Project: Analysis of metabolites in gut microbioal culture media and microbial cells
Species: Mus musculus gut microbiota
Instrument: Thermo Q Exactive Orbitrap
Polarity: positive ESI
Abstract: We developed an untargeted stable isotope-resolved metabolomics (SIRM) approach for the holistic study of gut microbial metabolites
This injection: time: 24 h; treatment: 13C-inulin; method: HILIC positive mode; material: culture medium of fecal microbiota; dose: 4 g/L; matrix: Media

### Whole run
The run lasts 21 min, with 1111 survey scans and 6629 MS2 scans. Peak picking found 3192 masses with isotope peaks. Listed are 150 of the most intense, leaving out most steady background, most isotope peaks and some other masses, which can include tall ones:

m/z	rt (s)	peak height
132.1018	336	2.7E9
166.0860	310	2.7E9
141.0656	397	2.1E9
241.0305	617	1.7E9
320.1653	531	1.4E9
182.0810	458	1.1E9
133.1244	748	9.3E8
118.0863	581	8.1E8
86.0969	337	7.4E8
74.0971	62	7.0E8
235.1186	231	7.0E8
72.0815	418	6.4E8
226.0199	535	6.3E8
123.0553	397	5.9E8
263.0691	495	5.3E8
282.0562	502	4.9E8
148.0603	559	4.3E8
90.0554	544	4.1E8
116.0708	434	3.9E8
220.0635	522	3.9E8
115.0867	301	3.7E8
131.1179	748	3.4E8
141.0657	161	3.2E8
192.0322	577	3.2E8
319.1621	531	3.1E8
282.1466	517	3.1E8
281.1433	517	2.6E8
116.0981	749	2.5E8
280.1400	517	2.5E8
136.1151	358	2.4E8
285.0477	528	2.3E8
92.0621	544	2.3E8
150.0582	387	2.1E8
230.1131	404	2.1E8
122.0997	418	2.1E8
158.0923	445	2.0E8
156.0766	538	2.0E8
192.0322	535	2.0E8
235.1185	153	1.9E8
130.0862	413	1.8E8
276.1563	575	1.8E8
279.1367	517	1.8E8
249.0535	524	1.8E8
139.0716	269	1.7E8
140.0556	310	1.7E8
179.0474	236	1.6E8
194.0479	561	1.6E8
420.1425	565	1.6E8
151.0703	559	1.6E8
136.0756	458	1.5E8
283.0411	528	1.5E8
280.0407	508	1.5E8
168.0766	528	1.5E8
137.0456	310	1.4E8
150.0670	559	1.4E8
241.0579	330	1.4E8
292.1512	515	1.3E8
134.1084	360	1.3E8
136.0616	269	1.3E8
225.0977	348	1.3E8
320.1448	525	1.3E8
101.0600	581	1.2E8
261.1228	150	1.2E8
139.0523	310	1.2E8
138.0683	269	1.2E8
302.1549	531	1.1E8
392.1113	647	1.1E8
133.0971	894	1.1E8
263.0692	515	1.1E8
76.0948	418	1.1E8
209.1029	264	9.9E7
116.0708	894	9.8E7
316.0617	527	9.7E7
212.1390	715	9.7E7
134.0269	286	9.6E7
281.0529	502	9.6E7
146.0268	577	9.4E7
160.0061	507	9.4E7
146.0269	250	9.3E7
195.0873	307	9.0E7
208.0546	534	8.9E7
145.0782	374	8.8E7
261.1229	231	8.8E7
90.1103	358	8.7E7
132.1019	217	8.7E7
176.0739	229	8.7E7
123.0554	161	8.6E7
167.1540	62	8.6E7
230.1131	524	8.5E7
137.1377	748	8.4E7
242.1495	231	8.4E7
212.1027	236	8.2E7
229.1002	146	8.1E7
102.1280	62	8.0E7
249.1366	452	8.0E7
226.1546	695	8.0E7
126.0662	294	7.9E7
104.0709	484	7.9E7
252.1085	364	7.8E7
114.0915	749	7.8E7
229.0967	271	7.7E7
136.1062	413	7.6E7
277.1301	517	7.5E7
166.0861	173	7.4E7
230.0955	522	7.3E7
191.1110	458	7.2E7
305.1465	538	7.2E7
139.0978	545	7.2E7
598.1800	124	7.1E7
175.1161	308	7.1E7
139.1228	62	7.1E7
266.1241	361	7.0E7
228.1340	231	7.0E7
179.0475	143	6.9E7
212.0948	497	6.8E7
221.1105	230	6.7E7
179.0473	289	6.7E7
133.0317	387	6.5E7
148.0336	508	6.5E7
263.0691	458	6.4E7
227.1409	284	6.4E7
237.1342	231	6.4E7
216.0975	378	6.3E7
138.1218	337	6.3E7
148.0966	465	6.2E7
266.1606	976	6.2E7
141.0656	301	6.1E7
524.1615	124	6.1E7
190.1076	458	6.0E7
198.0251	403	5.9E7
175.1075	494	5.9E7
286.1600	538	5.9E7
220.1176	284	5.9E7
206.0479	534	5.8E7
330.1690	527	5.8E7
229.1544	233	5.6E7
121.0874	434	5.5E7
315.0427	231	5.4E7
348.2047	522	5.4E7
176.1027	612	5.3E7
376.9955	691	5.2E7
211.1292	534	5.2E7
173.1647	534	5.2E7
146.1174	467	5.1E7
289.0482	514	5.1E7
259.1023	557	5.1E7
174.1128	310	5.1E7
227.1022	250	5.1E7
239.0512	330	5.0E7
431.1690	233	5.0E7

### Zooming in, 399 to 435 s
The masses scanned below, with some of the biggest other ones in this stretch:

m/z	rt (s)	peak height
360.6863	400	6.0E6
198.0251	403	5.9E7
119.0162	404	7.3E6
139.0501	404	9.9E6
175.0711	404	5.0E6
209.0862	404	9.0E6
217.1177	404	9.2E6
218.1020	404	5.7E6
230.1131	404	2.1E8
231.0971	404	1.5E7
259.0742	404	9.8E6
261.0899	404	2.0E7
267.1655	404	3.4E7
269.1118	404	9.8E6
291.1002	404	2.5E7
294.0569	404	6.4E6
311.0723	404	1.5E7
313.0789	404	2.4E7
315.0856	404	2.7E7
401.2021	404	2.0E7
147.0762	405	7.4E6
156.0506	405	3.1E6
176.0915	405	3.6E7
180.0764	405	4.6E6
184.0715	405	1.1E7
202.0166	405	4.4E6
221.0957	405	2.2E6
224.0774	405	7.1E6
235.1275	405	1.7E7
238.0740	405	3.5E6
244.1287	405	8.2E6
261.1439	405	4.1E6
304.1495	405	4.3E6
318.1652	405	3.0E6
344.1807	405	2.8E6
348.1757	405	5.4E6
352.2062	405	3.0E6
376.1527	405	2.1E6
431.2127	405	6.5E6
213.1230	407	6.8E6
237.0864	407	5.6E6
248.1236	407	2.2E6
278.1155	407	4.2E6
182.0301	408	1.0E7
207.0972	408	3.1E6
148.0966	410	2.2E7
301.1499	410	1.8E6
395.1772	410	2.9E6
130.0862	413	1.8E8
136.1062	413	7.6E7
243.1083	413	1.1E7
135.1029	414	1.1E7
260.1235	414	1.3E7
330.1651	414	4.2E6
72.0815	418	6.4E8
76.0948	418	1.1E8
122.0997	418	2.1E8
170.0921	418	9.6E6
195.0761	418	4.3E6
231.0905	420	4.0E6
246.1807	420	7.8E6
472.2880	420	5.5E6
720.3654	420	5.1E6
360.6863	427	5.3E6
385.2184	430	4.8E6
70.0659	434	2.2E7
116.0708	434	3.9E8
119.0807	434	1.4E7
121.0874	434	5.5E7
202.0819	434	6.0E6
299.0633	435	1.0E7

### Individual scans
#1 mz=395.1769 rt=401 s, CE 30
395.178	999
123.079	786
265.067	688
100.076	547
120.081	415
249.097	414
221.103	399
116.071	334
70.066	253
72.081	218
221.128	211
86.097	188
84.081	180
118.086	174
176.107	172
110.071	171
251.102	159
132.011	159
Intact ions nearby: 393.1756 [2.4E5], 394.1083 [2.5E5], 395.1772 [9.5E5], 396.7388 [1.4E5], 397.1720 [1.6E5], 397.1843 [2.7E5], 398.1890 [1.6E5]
By mass alone: 120.081 C8H10N+, 118.086 C5H12NO2+, 116.071 C5H10NO2+, 110.071 C5H8N3+, 100.076 C5H10NO+, 86.097 C5H12N+, 84.081 C5H10N+, 72.081 C4H10N+, 70.066 C4H8N+. Often a marker: 120.081 (phenylalanine immonium), 110.071 (histidine immonium), 86.097 (leucine or isoleucine immonium); isomers are possible.

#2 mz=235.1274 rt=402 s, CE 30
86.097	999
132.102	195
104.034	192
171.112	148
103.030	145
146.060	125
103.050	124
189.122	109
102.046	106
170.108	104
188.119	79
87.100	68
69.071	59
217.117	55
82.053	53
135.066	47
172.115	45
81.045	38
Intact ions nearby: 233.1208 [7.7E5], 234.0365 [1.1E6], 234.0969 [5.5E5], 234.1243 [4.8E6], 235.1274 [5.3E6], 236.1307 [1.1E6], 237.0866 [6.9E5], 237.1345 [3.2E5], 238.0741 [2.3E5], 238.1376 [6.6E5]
Best ion formula, uncertain: C9H19N2O5+. This ion alone may not settle the call. Estimated probability 0.73.
Assigned peaks:
m/z 69.071 C5H9+
m/z 86.097 C5H12N+
m/z 102.046 C8H6+•
m/z 103.050 C3H7N2O2+
m/z 104.034 C3H6NO3+
m/z 132.102 C6H14NO2+
m/z 146.060 C9H8NO+

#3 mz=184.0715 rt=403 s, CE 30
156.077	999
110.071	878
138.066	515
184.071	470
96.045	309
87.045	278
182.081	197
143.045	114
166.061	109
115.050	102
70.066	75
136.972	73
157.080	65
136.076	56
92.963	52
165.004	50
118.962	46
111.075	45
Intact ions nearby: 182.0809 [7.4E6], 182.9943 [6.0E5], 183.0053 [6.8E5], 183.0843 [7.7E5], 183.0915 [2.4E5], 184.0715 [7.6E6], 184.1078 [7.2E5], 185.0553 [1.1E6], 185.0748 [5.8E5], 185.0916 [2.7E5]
Composition C7H10N3O3+; not identified further. Estimated probability 1.00. Likely class: Carboxylic acids and derivatives.
Assigned peaks:
m/z 70.066 C4H8N+
m/z 87.045 C4H7O2+ (loss of C3H3N3O)
m/z 96.045 C5H6NO+ (loss of C2H4N2O2)
m/z 110.071 C5H8N3+ (loss of C2H2O3)
m/z 115.050 C4H7N2O2+ (loss of C3H3NO)
m/z 138.066 C6H8N3O+ (loss of CH2O2)
m/z 143.045 C5H7N2O3+ (loss of C2H3N)
m/z 156.077 C6H10N3O2+ (loss of CO)
m/z 166.061 C7H8N3O2+ (loss of H2O)
m/z 184.071 C7H10N3O3+ (precursor)

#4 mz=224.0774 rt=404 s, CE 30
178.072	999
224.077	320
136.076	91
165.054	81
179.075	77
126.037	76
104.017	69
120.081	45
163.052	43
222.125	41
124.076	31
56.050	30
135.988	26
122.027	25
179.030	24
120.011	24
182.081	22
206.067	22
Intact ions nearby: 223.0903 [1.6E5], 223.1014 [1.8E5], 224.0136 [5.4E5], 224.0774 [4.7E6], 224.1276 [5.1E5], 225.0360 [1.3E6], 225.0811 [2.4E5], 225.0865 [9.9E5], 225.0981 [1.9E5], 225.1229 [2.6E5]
Best ion formula, uncertain: C8H10N5O3+. A better scan would help confirm this. Estimated probability 0.81.
Assigned peaks:
m/z 178.072 C7H8N5O+ (loss of CH2O2)
m/z 224.077 C8H10N5O3+ (precursor)

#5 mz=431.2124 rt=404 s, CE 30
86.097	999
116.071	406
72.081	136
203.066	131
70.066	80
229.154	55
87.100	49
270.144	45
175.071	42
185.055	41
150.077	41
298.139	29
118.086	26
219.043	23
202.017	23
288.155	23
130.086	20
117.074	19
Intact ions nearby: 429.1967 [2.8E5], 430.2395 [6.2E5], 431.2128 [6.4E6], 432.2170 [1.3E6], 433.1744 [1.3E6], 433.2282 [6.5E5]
Ion C18H31N4O8+, likely [M+H]+ of C18H30N4O8; structure open. Estimated probability 0.95.
Possible structures for C18H30N4O8 [M+H]+ (probability):
CC(C)CC(NC(=O)C(CC(=O)O)NC(=O)C(N)CO)C(=O)N1CCCC1C(=O)O (in silico) 5%
CC(C)CC(NC(=O)C(CO)NC(=O)C(N)CC(=O)O)C(=O)N1CCCC1C(=O)O (in silico) 4%
CCC(C)C(NC(=O)C(CO)NC(=O)C(N)CC(=O)O)C(=O)N1CCCC1C(=O)O (in silico) 4%
CCC(C)C(NC(=O)C(CC(=O)O)NC(=O)C(N)CO)C(=O)N1CCCC1C(=O)O (in silico) 3%
something else 84%
Assigned peaks:
m/z 70.066 C4H8N+
m/z 72.081 C4H10N+
m/z 86.097 C5H12N+
m/z 116.071 C5H10NO2+
m/z 175.071 C6H11N2O4+
m/z 185.055 C7H9N2O4+
m/z 203.066 C7H11N2O5+
m/z 229.154 C11H21N2O3+
m/z 270.144 C12H20N3O4+

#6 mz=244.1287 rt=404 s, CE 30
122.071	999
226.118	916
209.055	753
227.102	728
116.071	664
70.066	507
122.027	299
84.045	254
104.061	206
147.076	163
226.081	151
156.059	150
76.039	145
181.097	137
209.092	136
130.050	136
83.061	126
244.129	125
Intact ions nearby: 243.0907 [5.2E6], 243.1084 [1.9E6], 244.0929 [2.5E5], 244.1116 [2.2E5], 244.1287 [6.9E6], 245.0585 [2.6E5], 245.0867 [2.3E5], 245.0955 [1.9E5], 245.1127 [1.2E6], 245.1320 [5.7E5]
Composition C10H18N3O4+; not identified further. Estimated probability 0.96.
Possible structures (probability):
PyroGlu-Pro, O=C1CCC(C(=O)N2CCCC2C(=O)O)N1 as [M+NH4]+ 19%
glutaminylproline, NC(=O)CCC(N)C(=O)N1CCCC1C(=O)O as [M+H]+ 5%
something else 76%
Assigned peaks:
m/z 70.066 C4H8N+
m/z 76.039 C2H6NO2+
m/z 83.061 C4H7N2+
m/z 84.045 C4H6NO+
m/z 116.071 C5H10NO2+
m/z 122.071 C6H8N3+
m/z 130.050 C5H8NO3+
m/z 147.076 C5H11N2O3+ (loss of C5H7NO)
m/z 181.097 C9H13N2O2+ (loss of CH5NO2)
m/z 209.092 C10H13N2O3+ (loss of H2O + NH3)
m/z 226.118 C10H16N3O3+ (loss of H2O)
m/z 227.102 C10H15N2O4+ (loss of NH3)
m/z 244.129 C10H18N3O4+ (precursor)

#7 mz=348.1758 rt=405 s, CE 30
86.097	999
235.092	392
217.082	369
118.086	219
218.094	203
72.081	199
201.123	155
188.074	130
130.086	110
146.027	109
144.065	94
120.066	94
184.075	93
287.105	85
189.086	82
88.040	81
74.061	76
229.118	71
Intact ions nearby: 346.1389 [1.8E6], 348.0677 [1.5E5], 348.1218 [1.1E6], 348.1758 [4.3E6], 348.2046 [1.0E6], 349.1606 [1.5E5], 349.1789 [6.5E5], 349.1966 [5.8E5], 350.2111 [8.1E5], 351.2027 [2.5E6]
Ion C14H26N3O7+, likely [M+H]+ of C14H25N3O7; structure open. Estimated probability 0.99.
Assigned peaks:
m/z 72.081 C4H10N+
m/z 74.061 C3H8NO+
m/z 86.097 C5H12N+
m/z 88.040 C3H6NO2+
m/z 118.086 C5H12NO2+
m/z 120.066 C4H10NO3+
m/z 130.086 C6H12NO2+
m/z 144.065 C6H10NO3+
m/z 184.075 C12H10NO+
m/z 189.086 C7H13N2O4+
m/z 201.123 C9H17N2O3+
m/z 217.082 C8H13N2O5+
m/z 218.094 C13H14O3+•
m/z 229.118 C10H17N2O4+
m/z 235.092 C8H15N2O6+

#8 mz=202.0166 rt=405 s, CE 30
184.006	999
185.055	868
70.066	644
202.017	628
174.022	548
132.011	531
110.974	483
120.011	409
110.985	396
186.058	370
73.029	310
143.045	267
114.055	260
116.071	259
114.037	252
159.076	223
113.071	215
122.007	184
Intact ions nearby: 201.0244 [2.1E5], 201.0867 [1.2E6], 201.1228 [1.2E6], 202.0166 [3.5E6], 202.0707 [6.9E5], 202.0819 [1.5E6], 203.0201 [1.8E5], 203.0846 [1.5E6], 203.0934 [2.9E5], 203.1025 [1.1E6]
Composition C7H8NO4S+; not identified further. Estimated probability 0.95.
Assigned peaks:
m/z 70.066 C4H8N+
m/z 73.029 C3H5O2+
m/z 114.037 C5H8NS+ (loss of C2O4)
m/z 114.055 C5H8NO2+ (loss of C2O2S)
m/z 120.011 C3H6NO2S+ (loss of C4H2O2)
m/z 132.011 C4H6NO2S+ (loss of C3H2O2)
m/z 174.022 C6H8NO3S+ (loss of CO)
m/z 184.006 C7H6NO3S+ (loss of H2O)
m/z 202.017 C7H8NO4S+ (precursor)

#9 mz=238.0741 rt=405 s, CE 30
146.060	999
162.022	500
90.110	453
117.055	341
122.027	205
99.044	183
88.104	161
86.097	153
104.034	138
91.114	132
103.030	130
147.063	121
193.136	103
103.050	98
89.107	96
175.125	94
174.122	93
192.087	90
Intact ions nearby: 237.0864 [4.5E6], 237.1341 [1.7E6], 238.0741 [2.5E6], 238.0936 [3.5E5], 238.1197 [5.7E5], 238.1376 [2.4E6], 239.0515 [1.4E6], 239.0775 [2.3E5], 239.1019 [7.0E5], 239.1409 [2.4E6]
By mass alone: 117.055 C5H9O3+, 104.034 C3H6NO3+, 99.044 C5H7O2+, 86.097 C5H12N+. Often a marker: 86.097 (leucine or isoleucine immonium); isomers are possible. The spectrum may be mixed.

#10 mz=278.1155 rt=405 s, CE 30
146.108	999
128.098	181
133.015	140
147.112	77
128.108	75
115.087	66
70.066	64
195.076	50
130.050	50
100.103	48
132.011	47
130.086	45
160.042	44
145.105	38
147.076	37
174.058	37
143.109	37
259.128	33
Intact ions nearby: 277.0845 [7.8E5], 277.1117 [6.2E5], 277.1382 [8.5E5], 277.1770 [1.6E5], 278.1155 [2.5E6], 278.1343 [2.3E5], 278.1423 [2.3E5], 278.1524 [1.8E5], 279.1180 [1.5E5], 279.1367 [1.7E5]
Best ion formula, uncertain: C10H20N3O4S+. This ion alone may not settle the call. Much of the strong signal is not assigned to this ion.

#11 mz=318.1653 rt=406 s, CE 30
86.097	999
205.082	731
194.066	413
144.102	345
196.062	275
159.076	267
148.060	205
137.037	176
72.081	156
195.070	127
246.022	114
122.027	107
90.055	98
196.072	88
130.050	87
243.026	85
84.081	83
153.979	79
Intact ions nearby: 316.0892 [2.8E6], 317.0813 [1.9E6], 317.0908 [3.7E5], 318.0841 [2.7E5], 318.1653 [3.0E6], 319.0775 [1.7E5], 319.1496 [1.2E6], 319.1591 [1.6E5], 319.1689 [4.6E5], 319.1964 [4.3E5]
Best ion formula, uncertain: C13H24N3O6+. Estimated probability 0.83.
Possible structures for C13H23N3O6 [M+H]+ (probability):
Leu-Asp-Ala, CC(C)CC(N)C(=O)NC(CC(=O)O)C(=O)NC(C)C(=O)O 18%
Leu-Ala-Asp, CC(C)CC(N)C(=O)NC(C)C(=O)NC(CC(=O)O)C(=O)O 10%
Leu-Gly-Glu, CC(C)CC(N)C(=O)NCC(=O)NC(CCC(=O)O)C(=O)O 9%
Ile-Asp-Ala, CCC(C)C(N)C(=O)NC(CC(=O)O)C(=O)NC(C)C(=O)O 8%
Leu-Glu-Gly, CC(C)CC(N)C(=O)NC(CCC(=O)O)C(=O)NCC(=O)O 6%
something else 49%
Assigned peaks:
m/z 72.081 C4H10N+
m/z 84.081 C5H10N+
m/z 86.097 C5H12N+
m/z 90.055 C3H8NO2+
m/z 130.050 C5H8NO3+
m/z 144.102 C7H14NO2+
m/z 148.060 C5H10NO4+
m/z 159.076 C6H11N2O3+
m/z 194.066 C6H12NO6+
m/z 205.082 C7H13N2O5+

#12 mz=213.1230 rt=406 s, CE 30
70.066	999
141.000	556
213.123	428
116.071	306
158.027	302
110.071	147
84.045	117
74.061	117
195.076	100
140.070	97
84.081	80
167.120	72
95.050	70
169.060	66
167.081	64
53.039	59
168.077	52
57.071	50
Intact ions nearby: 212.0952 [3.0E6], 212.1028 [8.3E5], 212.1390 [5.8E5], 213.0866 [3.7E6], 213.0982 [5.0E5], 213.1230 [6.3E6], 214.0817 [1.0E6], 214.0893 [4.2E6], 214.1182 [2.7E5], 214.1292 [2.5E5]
Ion C10H17N2O3+, likely [M+H]+ of C10H16N2O3; structure open. Estimated probability 0.94. Likely class: Carboxylic acids and derivatives.
Possible structures for C10H16N2O3 [M+H]+ (probability):
Pro-Pro, O=C(O)C1CCCN1C(=O)C1CCCN1 48%
something else 52%
Assigned peaks:
m/z 53.039 C4H5+
m/z 57.071 C4H9+
m/z 70.066 C4H8N+
m/z 74.061 C3H8NO+
m/z 84.045 C4H6NO+
m/z 84.081 C5H10N+
m/z 95.050 C6H7O+
m/z 116.071 C5H10NO2+ (loss of C5H7NO)
m/z 140.070 C7H10NO2+ (loss of C3H7NO)
m/z 167.081 C8H11N2O2+ (loss of C2H6O)
m/z 169.060 C7H9N2O3+ (loss of C3H8)
m/z 213.123 C10H17N2O3+ (precursor)

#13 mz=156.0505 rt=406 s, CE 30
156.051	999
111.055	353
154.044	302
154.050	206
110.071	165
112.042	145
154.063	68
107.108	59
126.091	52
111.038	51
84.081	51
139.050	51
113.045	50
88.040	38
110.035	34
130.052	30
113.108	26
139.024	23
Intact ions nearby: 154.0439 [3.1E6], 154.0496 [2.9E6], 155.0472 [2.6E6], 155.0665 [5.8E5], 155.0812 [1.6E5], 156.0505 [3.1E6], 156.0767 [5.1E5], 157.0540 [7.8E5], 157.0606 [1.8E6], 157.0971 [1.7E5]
By mass alone: 110.035 C4H4N3O+, 88.040 C3H6NO2+.

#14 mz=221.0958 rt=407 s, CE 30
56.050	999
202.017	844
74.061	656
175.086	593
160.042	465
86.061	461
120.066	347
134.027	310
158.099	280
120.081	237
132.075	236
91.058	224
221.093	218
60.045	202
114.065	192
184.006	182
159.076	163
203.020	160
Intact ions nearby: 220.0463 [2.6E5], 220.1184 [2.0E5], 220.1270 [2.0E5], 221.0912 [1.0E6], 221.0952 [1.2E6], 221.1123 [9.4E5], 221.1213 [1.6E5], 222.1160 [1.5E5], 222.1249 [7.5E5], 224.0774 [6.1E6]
By mass alone: 159.076 C6H11N2O3+, 120.066 C4H10NO3+, 86.061 C4H8NO+, 74.061 C3H8NO+. The spectrum may be mixed.

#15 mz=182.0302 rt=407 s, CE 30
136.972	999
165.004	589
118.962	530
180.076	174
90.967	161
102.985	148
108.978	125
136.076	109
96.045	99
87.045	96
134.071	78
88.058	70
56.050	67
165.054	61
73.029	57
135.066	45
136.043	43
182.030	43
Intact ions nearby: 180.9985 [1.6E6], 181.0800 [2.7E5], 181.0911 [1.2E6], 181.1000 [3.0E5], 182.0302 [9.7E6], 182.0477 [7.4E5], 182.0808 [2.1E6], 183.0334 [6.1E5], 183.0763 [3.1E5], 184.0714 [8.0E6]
Composition C5H12NO2S2+; not identified further. Estimated probability 0.99.
Assigned peaks:
m/z 56.050 C3H6N+
m/z 73.029 C3H5O2+
m/z 87.045 C4H7O2+ (loss of CH5NS2)
m/z 90.967 C2H3S2+ (loss of C3H9NO2)
m/z 96.045 C5H6NO+
m/z 102.985 C3H3O2S+
m/z 108.978 C2H5OS2+ (loss of C3H7NO)
m/z 118.962 C3H3OS2+
m/z 136.043 C4H10NO2S+ (loss of CH2S)
m/z 136.972 C3H5O2S2+ (loss of C2H7N)
m/z 165.004 C5H9O2S2+ (loss of NH3)
m/z 182.030 C5H12NO2S2+ (precursor)

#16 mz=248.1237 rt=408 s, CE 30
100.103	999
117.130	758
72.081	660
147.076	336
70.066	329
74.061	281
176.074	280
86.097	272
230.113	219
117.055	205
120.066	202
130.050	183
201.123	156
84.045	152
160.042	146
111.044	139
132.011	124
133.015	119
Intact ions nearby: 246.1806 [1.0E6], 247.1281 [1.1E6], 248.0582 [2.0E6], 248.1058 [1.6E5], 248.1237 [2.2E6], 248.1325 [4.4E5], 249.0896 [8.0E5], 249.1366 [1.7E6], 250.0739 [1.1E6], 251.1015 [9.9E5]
Best ion formula, uncertain: C9H18N3O5+. This ion alone may not settle the call. Estimated probability 0.88. The spectrum may be mixed.
Assigned peaks:
m/z 70.066 C4H8N+
m/z 72.081 C4H10N+
m/z 74.061 C3H8NO+
m/z 84.045 C4H6NO+
m/z 86.097 C5H12N+
m/z 111.044 C6H7O2+
m/z 117.055 C5H9O3+
m/z 120.066 C4H10NO3+
m/z 130.050 C5H8NO3+
m/z 147.076 C5H11N2O3+
m/z 230.113 C9H16N3O4+ (loss of H2O)

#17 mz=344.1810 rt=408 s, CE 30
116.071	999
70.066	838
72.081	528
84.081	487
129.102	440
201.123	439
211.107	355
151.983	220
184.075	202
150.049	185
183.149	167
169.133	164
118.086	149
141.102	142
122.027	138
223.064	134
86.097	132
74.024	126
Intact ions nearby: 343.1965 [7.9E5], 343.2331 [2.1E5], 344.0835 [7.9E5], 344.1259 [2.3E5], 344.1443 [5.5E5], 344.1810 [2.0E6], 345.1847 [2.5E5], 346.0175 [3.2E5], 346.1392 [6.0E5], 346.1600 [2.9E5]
Best ion formula, uncertain: C15H26N3O6+. Estimated probability 0.70.
Possible structures for C15H25N3O6 [M+H]+ (probability):
Asp-Leu-Pro, CC(C)CC(NC(=O)C(N)CC(=O)O)C(=O)N1CCCC1C(=O)O 14%
Leu-Asp-Pro, CC(C)CC(N)C(=O)NC(CC(=O)O)C(=O)N1CCCC1C(=O)O 11%
Asp-Ile-Pro, CCC(C)C(NC(=O)C(N)CC(=O)O)C(=O)N1CCCC1C(=O)O 7%
Glu-Val-Pro, CC(C)C(NC(=O)C(N)CCC(=O)O)C(=O)N1CCCC1C(=O)O 7%
Ile-Asp-Pro, CCC(C)C(N)C(=O)NC(CC(=O)O)C(=O)N1CCCC1C(=O)O 5%
something else 56%
Assigned peaks:
m/z 70.066 C4H8N+
m/z 72.081 C4H10N+
m/z 74.024 C2H4NO2+
m/z 84.081 C5H10N+
m/z 86.097 C5H12N+
m/z 116.071 C5H10NO2+
m/z 118.086 C5H12NO2+
m/z 129.102 C6H13N2O+
m/z 141.102 C7H13N2O+
m/z 169.133 C9H17N2O+
m/z 183.149 C10H19N2O+
m/z 184.075 C12H10NO+
m/z 201.123 C9H17N2O3+
m/z 211.107 C10H15N2O3+

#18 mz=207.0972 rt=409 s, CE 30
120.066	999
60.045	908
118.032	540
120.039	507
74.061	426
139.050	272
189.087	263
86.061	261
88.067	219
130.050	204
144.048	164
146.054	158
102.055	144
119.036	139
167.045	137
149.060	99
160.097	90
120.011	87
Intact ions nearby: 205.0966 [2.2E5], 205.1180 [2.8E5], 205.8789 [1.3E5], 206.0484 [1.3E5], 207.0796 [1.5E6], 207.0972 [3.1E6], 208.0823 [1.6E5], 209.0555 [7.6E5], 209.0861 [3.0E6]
Best ion formula, uncertain: C7H15N2O5+. Estimated probability 0.90. Likely class: Carboxylic acids and derivatives.
Assigned peaks:
m/z 60.045 C2H6NO+
m/z 74.061 C3H8NO+
m/z 86.061 C4H8NO+
m/z 102.055 C4H8NO2+
m/z 120.066 C4H10NO3+ (loss of C3H5NO2)
m/z 130.050 C5H8NO3+ (loss of C2H7NO2)
m/z 139.050 C6H7N2O2+
m/z 189.087 C7H13N2O4+ (loss of H2O)

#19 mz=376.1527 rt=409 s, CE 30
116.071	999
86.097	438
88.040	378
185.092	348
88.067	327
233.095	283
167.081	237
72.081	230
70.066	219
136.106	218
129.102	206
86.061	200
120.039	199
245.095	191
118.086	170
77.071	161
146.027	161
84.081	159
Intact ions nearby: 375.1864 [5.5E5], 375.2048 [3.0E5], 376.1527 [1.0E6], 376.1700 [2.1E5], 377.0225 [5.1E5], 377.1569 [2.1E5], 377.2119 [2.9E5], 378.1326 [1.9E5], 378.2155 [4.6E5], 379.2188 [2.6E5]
Best ion formula, uncertain: C15H26N3O6S+. This spectrum alone may not be enough to confirm it. Estimated probability 0.77.
Possible structures for C15H25N3O6S [M+H]+ (probability):
Glu-Pro-Met, CSCCC(NC(=O)C1CCCN1C(=O)C(N)CCC(=O)O)C(=O)O 8%
Glu-Met-Pro, CSCCC(NC(=O)C(N)CCC(=O)O)C(=O)N1CCCC1C(=O)O 7%
something else 85%
Assigned peaks:
m/z 70.066 C4H8N+
m/z 72.081 C4H10N+
m/z 77.071 C2H9N2O+
m/z 84.081 C5H10N+
m/z 86.061 C4H8NO+
m/z 86.097 C5H12N+
m/z 88.040 C3H6NO2+
m/z 116.071 C5H10NO2+
m/z 118.086 C5H12NO2+
m/z 129.102 C6H13N2O+
m/z 146.027 C5H8NO2S+
m/z 167.081 C8H11N2O2+
m/z 185.092 C8H13N2O3+
m/z 233.095 C9H17N2O3S+
m/z 245.095 C10H17N2O3S+

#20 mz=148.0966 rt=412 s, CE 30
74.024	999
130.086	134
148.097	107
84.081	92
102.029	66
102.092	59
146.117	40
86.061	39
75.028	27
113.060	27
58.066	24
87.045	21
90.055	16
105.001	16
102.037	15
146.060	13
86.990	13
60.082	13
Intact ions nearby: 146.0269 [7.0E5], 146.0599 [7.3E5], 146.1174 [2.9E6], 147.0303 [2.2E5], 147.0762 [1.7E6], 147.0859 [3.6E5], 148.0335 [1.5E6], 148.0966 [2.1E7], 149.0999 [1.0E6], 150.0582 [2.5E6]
Formula C6H13NO3, ion [M+H]+. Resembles Hydroxyisoleucine (CC(O)C(C)C(N)C(=O)O) but not peak for peak; possibly an isomer.
Assigned peaks:
m/z 58.066 C3H8N+ (loss of C3H6O3)
m/z 74.024 C2H4NO2+ (loss of C4H10O)
m/z 84.081 C5H10N+ (loss of CH2O2 + H2O)
m/z 102.092 C5H12NO+ (loss of CH2O2)
m/z 113.060 C6H9O2+ (loss of H2O + NH3)
m/z 130.086 C6H12NO2+ (loss of H2O)
m/z 148.097 C6H14NO3+ (precursor)

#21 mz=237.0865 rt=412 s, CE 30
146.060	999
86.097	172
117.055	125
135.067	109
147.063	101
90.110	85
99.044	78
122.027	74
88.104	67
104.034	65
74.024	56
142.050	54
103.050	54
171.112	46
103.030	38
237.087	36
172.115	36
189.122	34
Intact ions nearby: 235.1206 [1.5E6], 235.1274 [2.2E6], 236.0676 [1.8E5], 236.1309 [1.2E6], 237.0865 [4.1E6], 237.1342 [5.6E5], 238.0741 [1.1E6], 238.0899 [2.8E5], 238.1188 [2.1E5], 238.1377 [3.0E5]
Ion C11H13N2O4+, likely [M+H]+ of C11H12N2O4; structure open. A better scan would help confirm this. Estimated probability 0.86.
Possible structures for C11H12N2O4 [M+H]+ (probability):
3-(3-hydroxy-2-oxo-2,3-dihydro-1H-indol-3-yl)-alanine, NC(CC1(O)C(=O)Nc2ccccc21)C(=O)O 21%
O=C(O)C1CC2(O)c3ccccc3NC2(O)N1 4%
something else 75%
Assigned peaks:
m/z 74.024 C2H4NO2+
m/z 99.044 C5H7O2+
m/z 103.050 C3H7N2O2+
m/z 104.034 C3H6NO3+
m/z 117.055 C5H9O3+
m/z 142.050 C6H8NO3+ (loss of C5H5NO)
m/z 146.060 C9H8NO+ (loss of C2H5NO3)
m/z 237.087 C11H13N2O4+ (precursor)

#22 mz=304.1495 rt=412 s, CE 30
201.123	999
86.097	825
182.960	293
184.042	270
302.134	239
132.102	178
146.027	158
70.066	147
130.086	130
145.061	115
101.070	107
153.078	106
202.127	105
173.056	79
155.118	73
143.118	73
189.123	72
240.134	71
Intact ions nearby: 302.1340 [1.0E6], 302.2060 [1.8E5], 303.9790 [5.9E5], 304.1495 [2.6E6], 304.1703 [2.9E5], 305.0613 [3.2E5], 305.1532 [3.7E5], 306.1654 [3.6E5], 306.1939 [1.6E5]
Best ion formula, uncertain: C12H22N3O6+. This spectrum alone may not be enough to confirm it. Estimated probability 0.81.
Possible structures for C12H21N3O6 [M+H]+ (probability):
Nicotianamine, NC(CCNC(CCN1CCC1C(=O)O)C(=O)O)C(=O)O 34%
something else 66%
Assigned peaks:
m/z 70.066 C4H8N+
m/z 86.097 C5H12N+
m/z 130.086 C6H12NO2+
m/z 132.102 C6H14NO2+
m/z 143.118 C7H15N2O+
m/z 145.061 C5H9N2O3+
m/z 153.078 C8H11NO2+•
m/z 155.118 C8H15N2O+
m/z 173.056 C6H9N2O4+
m/z 189.123 C8H17N2O3+
m/z 201.123 C9H17N2O3+
m/z 240.134 C11H18N3O3+ (loss of CH2O2 + H2O)

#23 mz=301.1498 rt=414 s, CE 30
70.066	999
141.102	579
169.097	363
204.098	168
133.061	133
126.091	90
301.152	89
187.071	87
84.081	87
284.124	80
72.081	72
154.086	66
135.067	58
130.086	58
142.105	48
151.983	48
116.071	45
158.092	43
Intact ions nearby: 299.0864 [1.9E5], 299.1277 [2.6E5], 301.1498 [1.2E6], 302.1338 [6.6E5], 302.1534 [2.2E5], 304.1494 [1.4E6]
Tentatively Pro-Ala-Asn, CC(NC(=O)C1CCCN1)C(=O)NC(CC(N)=O)C(=O)O or a related isomer (C12H20N4O5, [M+H]+). Estimated probability 0.51. Likely class: Peptidomimetics.
Possible structures for C12H20N4O5 [M+H]+ (probability):
Pro-Ala-Asn, CC(NC(=O)C1CCCN1)C(=O)NC(CC(N)=O)C(=O)O 31%
something else 69%
Assigned peaks:
m/z 70.066 C4H8N+
m/z 72.081 C4H10N+
m/z 84.081 C5H10N+
m/z 116.071 C5H10NO2+
m/z 126.091 C7H12NO+
m/z 130.086 C6H12NO2+
m/z 133.061 C4H9N2O3+
m/z 135.067 C6H7N4+
m/z 141.102 C7H13N2O+
m/z 154.086 C8H12NO2+
m/z 158.092 C6H12N3O2+
m/z 169.097 C8H13N2O2+
m/z 187.071 C7H11N2O4+
m/z 204.098 C7H14N3O4+ (loss of C5H7NO)
m/z 284.124 C12H18N3O5+ (loss of NH3)
m/z 301.152 C12H21N4O5+ (precursor)

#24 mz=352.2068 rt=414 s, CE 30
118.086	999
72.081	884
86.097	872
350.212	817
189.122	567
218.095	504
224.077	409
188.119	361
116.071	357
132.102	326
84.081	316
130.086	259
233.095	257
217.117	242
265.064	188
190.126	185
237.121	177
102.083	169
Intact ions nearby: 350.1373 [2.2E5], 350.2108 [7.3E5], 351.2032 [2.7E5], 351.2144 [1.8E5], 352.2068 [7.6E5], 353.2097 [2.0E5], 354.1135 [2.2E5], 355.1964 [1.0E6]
By mass alone: 132.102 C6H14NO2+, 130.086 C6H12NO2+, 118.086 C5H12NO2+, 116.071 C5H10NO2+, 86.097 C5H12N+, 84.081 C5H10N+, 72.081 C4H10N+. Often a marker: 86.097 (leucine or isoleucine immonium), 84.081 (lysine or pipecolate immonium); isomers are possible. Ranked ion formulas (unconfirmed): C14H30N3O7+ 0.21.

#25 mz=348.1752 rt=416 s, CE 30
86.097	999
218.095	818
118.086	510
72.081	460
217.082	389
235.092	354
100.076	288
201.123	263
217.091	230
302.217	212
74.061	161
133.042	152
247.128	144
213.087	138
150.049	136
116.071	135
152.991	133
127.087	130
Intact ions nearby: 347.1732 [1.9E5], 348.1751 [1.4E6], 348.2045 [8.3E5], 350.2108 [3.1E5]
Best ion formula, uncertain: C14H26N3O7+. Estimated probability 0.51.
Possible structures for C14H25N3O7 [M+H]+ (probability):
Leu-Ser-Glu, CC(C)CC(N)C(=O)NC(CO)C(=O)NC(CCC(=O)O)C(=O)O 13%
Leu-Asp-Thr, CC(C)CC(N)C(=O)NC(CC(=O)O)C(=O)NC(C(=O)O)C(C)O 8%
Ile-Asp-Thr, CCC(C)C(N)C(=O)NC(CC(=O)O)C(=O)NC(C(=O)O)C(C)O 6%
Leu-Thr-Asp, CC(C)CC(N)C(=O)NC(C(=O)NC(CC(=O)O)C(=O)O)C(C)O 4%
something else 69%
Assigned peaks:
m/z 72.081 C4H10N+
m/z 74.061 C3H8NO+
m/z 86.097 C5H12N+
m/z 100.076 C5H10NO+
m/z 116.071 C5H10NO2+
m/z 118.086 C5H12NO2+
m/z 127.087 C6H11N2O+
m/z 201.123 C9H17N2O3+
m/z 213.087 C9H13N2O4+
m/z 217.082 C8H13N2O5+
m/z 218.095 C13H14O3+•
m/z 235.092 C8H15N2O6+
m/z 247.128 C10H19N2O5+

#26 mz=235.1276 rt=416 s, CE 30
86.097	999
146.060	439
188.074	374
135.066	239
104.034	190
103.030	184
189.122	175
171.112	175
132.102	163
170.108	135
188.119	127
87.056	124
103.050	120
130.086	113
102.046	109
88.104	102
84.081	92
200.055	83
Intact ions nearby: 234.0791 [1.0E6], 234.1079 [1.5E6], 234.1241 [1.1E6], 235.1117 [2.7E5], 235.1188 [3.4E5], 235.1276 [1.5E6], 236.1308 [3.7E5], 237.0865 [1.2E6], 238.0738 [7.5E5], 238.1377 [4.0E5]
Precursor loses CH2O2 to 189.122, CH2O2 + H2O to 171.112. By mass alone: 132.102 C6H14NO2+, 130.086 C6H12NO2+, 87.056 C3H7N2O+, 86.097 C5H12N+, 84.081 C5H10N+. Often a marker: 86.097 (leucine or isoleucine immonium); isomers are possible.

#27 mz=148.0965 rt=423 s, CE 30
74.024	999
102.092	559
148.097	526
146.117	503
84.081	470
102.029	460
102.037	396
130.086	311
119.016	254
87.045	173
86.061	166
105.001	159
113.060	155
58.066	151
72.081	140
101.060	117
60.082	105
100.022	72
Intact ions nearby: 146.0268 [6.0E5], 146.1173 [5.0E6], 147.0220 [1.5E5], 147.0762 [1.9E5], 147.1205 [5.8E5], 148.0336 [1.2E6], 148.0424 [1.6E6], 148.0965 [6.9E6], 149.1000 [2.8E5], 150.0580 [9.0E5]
Composition C6H14NO3+; not identified further. Estimated probability 1.00.
Assigned peaks:
m/z 58.066 C3H8N+ (loss of C3H6O3)
m/z 60.082 C3H10N+ (loss of C3H4O3)
m/z 72.081 C4H10N+ (loss of C2H4O3)
m/z 74.024 C2H4NO2+ (loss of C4H10O)
m/z 84.081 C5H10N+ (loss of CH2O2 + H2O)
m/z 86.061 C4H8NO+ (loss of C2H6O2)
m/z 87.045 C4H7O2+ (loss of C2H7NO)
m/z 101.060 C5H9O2+ (loss of CH5NO)
m/z 102.092 C5H12NO+ (loss of CH2O2)
m/z 113.060 C6H9O2+ (loss of H2O + NH3)
m/z 130.086 C6H12NO2+ (loss of H2O)
m/z 148.097 C6H14NO3+ (precursor)

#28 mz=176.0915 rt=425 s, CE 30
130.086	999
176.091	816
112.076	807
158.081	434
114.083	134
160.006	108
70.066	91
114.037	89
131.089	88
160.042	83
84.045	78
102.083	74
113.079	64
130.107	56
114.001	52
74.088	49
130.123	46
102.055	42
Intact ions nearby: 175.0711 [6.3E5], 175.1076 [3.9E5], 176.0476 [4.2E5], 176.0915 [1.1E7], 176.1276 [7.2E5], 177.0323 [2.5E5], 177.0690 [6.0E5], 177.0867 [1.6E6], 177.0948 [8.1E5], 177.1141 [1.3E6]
Ion C7H14NO4+, likely [M+H]+ of C7H13NO4; structure open. Estimated probability 0.99. Likely class: Carboxylic acids and derivatives.
Possible structures for C7H13NO4 [M+H]+ (probability):
2-(ethylamino)pentanedioic acid, CCNC(CCC(=O)O)C(=O)O 13%
something else 87%
Assigned peaks:
m/z 70.066 C4H8N+
m/z 84.045 C4H6NO+ (loss of C3H8O3)
m/z 102.055 C4H8NO2+ (loss of C3H6O2)
m/z 112.076 C6H10NO+ (loss of CH2O2 + H2O)
m/z 130.086 C6H12NO2+ (loss of CH2O2)
m/z 158.081 C7H12NO3+ (loss of H2O)
m/z 176.091 C7H14NO4+ (precursor)

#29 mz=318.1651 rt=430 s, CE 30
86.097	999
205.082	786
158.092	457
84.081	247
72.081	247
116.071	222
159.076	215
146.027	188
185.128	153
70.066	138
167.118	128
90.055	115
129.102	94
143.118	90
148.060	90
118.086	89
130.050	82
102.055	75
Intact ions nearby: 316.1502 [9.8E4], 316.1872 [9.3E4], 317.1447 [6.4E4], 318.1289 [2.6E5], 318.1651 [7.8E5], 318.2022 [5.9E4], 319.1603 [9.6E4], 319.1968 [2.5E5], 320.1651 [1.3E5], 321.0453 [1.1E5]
Ion C13H24N3O6+, likely [M+H]+ of C13H23N3O6; structure open. Estimated probability 0.99.
Assigned peaks:
m/z 70.066 C4H8N+
m/z 72.081 C4H10N+
m/z 84.081 C5H10N+
m/z 86.097 C5H12N+
m/z 90.055 C3H8NO2+
m/z 102.055 C4H8NO2+
m/z 116.071 C5H10NO2+
m/z 118.086 C5H12NO2+
m/z 129.102 C6H13N2O+
m/z 130.050 C5H8NO3+
m/z 143.118 C7H15N2O+
m/z 148.060 C5H10NO4+
m/z 158.092 C6H12N3O2+
m/z 159.076 C6H11N2O3+
m/z 167.118 C9H15N2O+
m/z 185.128 C9H17N2O2+
m/z 205.082 C7H13N2O5+

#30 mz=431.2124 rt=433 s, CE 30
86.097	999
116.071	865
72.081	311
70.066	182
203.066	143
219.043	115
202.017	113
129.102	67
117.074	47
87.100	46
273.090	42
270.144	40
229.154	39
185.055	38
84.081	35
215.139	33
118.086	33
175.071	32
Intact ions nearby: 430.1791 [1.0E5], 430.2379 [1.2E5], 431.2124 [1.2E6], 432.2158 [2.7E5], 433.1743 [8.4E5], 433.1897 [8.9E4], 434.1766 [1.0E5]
Ion C18H31N4O8+, likely [M+H]+ of C18H30N4O8; structure open. Estimated probability 0.91.
Possible structures for C18H30N4O8 [M+H]+ (probability):
CC(C)CC(NC(=O)C(CC(=O)O)NC(=O)C(N)CO)C(=O)N1CCCC1C(=O)O (in silico) 5%
CC(C)CC(NC(=O)C(CO)NC(=O)C(N)CC(=O)O)C(=O)N1CCCC1C(=O)O (in silico) 4%
CCC(C)C(NC(=O)C(CO)NC(=O)C(N)CC(=O)O)C(=O)N1CCCC1C(=O)O (in silico) 4%
CCC(C)C(NC(=O)C(CC(=O)O)NC(=O)C(N)CO)C(=O)N1CCCC1C(=O)O (in silico) 3%
something else 84%
Assigned peaks:
m/z 70.066 C4H8N+
m/z 72.081 C4H10N+
m/z 86.097 C5H12N+
m/z 116.071 C5H10NO2+
m/z 129.102 C6H13N2O+
m/z 203.066 C7H11N2O5+
m/z 270.144 C12H20N3O4+

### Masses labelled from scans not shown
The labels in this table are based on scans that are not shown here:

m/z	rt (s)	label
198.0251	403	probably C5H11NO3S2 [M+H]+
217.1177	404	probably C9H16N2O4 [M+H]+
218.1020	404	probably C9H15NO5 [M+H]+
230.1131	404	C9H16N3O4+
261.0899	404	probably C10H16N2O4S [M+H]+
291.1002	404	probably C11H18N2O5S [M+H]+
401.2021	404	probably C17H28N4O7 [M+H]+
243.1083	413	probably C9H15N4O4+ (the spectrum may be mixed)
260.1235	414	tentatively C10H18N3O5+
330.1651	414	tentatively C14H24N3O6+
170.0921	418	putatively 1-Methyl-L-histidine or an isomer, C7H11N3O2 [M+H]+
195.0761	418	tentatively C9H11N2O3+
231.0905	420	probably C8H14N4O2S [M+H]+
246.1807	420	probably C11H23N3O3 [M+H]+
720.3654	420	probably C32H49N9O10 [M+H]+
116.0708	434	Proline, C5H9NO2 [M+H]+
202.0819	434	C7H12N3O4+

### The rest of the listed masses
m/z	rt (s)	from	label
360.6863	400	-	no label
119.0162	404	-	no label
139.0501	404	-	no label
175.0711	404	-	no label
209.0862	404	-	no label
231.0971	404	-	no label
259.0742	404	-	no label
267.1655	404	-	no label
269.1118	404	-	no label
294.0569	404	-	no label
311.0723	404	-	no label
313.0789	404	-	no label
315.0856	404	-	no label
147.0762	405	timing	probably an in-source fragment of the molecule that gives 244.1287 (C10H18N3O4+)
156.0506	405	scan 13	no label
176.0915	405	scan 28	probably C7H13NO4 [M+H]+
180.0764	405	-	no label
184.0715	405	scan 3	C7H10N3O3+
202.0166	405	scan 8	C7H8NO4S+
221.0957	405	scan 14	no label
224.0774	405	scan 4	tentatively C8H10N5O3+
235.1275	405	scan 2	tentatively C9H19N2O5+
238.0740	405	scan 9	no label
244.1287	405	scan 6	C10H18N3O4+
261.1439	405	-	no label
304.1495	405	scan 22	tentatively C12H22N3O6+
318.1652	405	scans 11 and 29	probably C13H23N3O6 [M+H]+
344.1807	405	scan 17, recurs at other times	tentatively C15H26N3O6+ (perhaps background, or a peak's tail)
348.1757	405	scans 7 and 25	probably C14H25N3O7 [M+H]+
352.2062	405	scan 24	no label
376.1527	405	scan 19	tentatively C15H26N3O6S+
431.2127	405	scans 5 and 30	probably C18H30N4O8 [M+H]+
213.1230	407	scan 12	probably C10H16N2O3 [M+H]+
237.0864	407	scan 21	probably C11H12N2O4 [M+H]+
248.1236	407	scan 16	tentatively C9H18N3O5+ (the spectrum may be mixed)
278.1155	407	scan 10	tentatively C10H20N3O4S+ (the spectrum may be mixed)
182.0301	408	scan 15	C5H12NO2S2+
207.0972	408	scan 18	tentatively C7H15N2O5+
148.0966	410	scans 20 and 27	tentatively Hydroxyisoleucine or an isomer, C6H13NO3 [M+H]+
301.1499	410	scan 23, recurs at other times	tentatively Pro-Ala-Asn or an isomer, C12H20N4O5 [M+H]+ (perhaps background, or a peak's tail)
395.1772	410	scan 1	no label
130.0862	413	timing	probably [M+H-H2O]+ of the molecule that gives 148.0966 (tentatively Hydroxyisoleucine or an isomer)
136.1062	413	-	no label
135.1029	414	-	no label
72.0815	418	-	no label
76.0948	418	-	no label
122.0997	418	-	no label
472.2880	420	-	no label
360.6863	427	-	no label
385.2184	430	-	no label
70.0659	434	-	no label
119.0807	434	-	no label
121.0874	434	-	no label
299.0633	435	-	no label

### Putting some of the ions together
- At 410 s, 2 masses probably come from one molecule, tentatively Hydroxyisoleucine or an isomer (C6H13NO3): 148.0966 [M+H]+ and 130.0862 [M+H-H2O]+.